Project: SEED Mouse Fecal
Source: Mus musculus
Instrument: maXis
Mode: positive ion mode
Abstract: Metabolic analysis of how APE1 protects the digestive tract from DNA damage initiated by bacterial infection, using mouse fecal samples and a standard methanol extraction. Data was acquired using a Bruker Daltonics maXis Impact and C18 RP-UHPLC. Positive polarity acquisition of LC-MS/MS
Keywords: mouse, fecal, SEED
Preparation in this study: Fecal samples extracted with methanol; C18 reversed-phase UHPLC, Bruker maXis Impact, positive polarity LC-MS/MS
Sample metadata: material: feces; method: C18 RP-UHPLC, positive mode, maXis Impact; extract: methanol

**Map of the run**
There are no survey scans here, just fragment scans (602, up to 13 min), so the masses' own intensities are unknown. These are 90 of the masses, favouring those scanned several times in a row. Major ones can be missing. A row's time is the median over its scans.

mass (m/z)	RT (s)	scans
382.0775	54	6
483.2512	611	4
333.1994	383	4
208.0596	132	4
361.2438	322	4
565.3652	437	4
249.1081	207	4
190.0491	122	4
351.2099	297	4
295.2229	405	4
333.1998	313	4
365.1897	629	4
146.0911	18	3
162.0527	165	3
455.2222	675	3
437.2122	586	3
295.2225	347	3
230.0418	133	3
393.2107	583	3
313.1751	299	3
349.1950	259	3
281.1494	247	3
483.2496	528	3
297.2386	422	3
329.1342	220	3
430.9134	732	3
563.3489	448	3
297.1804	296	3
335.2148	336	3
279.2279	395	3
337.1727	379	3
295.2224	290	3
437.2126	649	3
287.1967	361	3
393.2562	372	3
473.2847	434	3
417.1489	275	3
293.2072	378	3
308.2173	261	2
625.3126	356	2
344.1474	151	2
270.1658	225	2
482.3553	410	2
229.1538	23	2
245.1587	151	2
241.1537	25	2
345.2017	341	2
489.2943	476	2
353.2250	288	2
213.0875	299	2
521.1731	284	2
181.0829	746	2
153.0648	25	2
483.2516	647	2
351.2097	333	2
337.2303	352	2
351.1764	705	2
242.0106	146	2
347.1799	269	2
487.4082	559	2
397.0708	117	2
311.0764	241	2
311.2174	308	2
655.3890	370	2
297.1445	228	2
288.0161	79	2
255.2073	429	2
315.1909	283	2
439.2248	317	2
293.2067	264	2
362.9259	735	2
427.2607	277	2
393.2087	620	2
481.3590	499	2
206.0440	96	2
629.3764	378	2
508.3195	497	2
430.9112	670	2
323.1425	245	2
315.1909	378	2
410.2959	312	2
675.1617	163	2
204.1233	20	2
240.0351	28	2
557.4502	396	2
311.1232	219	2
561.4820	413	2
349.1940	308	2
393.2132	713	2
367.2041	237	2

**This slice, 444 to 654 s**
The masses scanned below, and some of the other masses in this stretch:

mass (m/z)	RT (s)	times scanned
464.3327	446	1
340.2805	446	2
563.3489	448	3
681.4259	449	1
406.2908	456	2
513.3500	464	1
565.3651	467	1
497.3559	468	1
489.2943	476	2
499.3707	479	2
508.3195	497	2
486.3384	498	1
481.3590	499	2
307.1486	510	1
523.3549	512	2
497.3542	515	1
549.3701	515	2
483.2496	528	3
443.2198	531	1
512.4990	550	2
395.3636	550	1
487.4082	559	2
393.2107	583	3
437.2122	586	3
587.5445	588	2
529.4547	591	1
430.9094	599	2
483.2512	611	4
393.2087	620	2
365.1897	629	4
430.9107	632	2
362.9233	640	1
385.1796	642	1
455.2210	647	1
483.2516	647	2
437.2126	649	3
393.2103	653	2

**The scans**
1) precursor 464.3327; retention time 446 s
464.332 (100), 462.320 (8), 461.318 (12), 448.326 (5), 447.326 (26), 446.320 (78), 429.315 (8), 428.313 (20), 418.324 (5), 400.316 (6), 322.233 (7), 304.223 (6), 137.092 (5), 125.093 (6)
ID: C27H46NO5+; most likely C27H45NO5 as [M+H]+. No structure assigned.

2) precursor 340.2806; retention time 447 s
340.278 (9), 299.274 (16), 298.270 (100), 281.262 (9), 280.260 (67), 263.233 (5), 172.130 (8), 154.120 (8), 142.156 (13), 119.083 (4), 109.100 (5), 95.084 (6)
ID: Losses from the precursor: C2H2O to 298.270, C2H4O2 to 280.260.

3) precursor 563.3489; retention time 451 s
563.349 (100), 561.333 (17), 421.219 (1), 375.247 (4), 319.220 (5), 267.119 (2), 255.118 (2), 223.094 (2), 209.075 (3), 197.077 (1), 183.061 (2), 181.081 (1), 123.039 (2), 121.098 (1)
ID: Not annotated.

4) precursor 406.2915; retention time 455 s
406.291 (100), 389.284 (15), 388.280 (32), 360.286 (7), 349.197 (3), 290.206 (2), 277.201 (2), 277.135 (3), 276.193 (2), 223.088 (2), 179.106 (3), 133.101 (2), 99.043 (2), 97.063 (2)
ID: Losses from the precursor: H2O to 388.280, CH2O2 to 360.286.

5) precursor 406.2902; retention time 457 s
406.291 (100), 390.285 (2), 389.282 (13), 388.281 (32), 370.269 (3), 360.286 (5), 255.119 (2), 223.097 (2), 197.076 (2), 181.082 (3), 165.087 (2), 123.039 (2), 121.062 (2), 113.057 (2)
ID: Losses from the precursor: H2O to 388.281, CH2O2 to 360.286.

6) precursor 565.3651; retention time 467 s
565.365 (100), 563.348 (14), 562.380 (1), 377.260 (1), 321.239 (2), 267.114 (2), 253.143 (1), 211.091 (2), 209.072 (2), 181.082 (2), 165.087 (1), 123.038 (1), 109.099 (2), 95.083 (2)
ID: Tentative composition C30H54NaO8+. This ion alone may not settle the call.

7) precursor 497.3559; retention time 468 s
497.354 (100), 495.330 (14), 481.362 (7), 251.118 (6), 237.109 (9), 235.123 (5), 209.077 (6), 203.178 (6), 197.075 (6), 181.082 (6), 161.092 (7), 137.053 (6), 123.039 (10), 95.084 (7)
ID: Not annotated.

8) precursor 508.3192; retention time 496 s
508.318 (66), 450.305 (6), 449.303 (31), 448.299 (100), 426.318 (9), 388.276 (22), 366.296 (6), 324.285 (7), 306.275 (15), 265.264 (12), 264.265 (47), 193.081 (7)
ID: C26H47NNaO7+; most likely C26H47NO7 as [M+Na]+. No structure assigned. Class: Carboxylic acids and derivatives.
Structure candidates for C26H47NO7 [M+Na]+, most likely first:
- [(2S,3S,4R)-2-acetamido-3,4-diacetyloxyoctadecyl] acetate, CCCCCCCCCCCCCCC(OC(C)=O)C(OC(C)=O)C(COC(C)=O)NC(C)=O, p=0.33
- CC(=O)NC(COC(C)=O)C(OC(C)=O)C(CCCCCCCCCCCC(C)C)OC(C)=O (in silico), p=0.07
- [(2R,3R,6S)-2-acetamido-3,6-diacetyloxyoctadecyl] acetate, CCCCCCCCCCCCC(CCC(OC(C)=O)C(COC(C)=O)NC(C)=O)OC(C)=O, p=0.05
- none of these, p=0.55
Annotated peaks:
- 264.265: C16H35NNa+
- 306.275: C18H37NNaO+
- 324.285: C18H39NNaO2+ (C8H8O5 lost)
- 366.296: C20H41NNaO3+ (C6H6O4 lost)
- 448.299: C24H43NNaO5+ (C2H4O2 lost)
- 508.318: C26H47NNaO7+ precursor

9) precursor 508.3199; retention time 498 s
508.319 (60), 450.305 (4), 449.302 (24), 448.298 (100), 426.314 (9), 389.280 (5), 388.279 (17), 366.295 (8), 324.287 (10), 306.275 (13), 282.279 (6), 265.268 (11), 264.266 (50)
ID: The ion is C26H47NNaO7+.

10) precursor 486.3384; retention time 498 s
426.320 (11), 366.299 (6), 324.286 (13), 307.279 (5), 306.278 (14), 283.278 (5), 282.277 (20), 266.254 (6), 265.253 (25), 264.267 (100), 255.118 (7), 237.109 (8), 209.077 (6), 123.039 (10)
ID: Elutes with scan 8, and together they fit one molecule, C26H47NO7, as [M+Na]+ there and [M+H]+ here. From this scan alone: Losses from the precursor: C2H4O2 to 426.320, C6H10O5 to 324.286, C6H12O6 to 306.278.

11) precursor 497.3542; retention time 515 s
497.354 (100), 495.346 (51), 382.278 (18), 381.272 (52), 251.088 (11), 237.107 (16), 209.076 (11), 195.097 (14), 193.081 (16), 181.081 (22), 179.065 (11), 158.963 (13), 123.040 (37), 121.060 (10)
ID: Tentative composition C30H50NaO4+. A better scan would help confirm this.

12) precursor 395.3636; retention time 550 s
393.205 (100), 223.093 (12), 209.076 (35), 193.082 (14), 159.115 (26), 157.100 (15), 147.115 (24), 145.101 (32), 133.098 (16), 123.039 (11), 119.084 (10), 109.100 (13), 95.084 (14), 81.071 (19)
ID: Tentative composition C29H47+. This spectrum alone may not be enough to confirm it. Much of the strong signal is not assigned to this ion.

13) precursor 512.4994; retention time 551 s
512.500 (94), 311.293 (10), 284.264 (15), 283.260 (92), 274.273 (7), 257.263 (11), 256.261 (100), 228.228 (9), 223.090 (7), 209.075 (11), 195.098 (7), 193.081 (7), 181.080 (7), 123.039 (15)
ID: Tentative composition C32H66NO3+. A better scan would help confirm this.
Annotated peaks:
- 256.261: C16H34NO+
- 274.273: C16H36NO2+
- 283.260: C18H35O2+
- 311.293: C20H39O2+
- 512.500: C32H66NO3+ precursor

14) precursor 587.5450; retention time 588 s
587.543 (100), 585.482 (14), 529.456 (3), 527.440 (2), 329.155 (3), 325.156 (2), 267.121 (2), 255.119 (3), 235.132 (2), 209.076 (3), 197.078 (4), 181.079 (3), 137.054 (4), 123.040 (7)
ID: Tentative composition C36H72N2NaO2+. This ion alone may not settle the call.

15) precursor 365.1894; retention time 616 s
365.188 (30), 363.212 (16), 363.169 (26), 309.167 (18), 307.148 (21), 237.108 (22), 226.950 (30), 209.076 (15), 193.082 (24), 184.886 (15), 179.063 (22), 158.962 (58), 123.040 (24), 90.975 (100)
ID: Tentative composition C18H30NaO6+. This spectrum alone may not be enough to confirm it. Much of the strong signal is not assigned to this ion.

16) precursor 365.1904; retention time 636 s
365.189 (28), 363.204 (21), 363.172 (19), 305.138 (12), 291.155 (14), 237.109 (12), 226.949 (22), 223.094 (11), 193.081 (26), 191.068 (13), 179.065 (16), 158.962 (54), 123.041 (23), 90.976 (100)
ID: Tentative composition C18H30NaO6+. This spectrum alone may not be enough to confirm it. Much of the strong signal is not assigned to this ion.

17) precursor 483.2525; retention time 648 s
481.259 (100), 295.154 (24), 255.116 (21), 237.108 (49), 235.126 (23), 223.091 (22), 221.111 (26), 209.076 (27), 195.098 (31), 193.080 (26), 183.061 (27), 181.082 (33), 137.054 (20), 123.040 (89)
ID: Tentative composition C23H40NaO9+. A better scan would help confirm this.

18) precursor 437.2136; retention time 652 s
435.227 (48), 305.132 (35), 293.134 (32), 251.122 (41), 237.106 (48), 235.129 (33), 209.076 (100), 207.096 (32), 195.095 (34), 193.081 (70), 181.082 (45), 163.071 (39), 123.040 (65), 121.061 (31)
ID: Tentative composition C21H34NaO8+. This ion alone may not settle the call.

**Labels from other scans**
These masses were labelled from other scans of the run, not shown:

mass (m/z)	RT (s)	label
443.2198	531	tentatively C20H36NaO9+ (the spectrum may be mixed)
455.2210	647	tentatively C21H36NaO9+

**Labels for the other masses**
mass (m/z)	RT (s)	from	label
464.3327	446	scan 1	probably C27H45NO5 [M+H]+
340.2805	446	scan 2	unknown
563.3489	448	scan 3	unknown
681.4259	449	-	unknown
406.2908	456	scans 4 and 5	unknown
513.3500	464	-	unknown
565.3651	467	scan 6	tentatively C30H54NaO8+
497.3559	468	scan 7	unknown
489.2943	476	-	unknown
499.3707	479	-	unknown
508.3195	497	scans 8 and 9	probably C26H47NO7 [M+Na]+
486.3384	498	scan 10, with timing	probably [M+H]+ of the molecule that gives 508.3195 (C26H47NO7)
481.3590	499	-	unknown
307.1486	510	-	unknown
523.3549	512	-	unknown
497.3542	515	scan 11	tentatively C30H50NaO4+
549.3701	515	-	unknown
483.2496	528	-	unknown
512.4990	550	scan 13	tentatively C32H66NO3+
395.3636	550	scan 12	tentatively C29H47+ (the spectrum may be mixed)
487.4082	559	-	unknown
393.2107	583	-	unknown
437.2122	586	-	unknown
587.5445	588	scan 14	tentatively C36H72N2NaO2+
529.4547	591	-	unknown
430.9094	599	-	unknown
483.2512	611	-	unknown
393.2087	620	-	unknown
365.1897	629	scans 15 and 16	tentatively C18H30NaO6+ (the spectrum may be mixed)
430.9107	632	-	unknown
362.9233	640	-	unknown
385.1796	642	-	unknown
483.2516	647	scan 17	tentatively C23H40NaO9+
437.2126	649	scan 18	tentatively C21H34NaO8+
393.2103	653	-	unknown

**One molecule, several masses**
- At 497 s, 2 masses probably come from one molecule, C26H47NO7: 508.3195 [M+Na]+ and 486.3384 [M+H]+.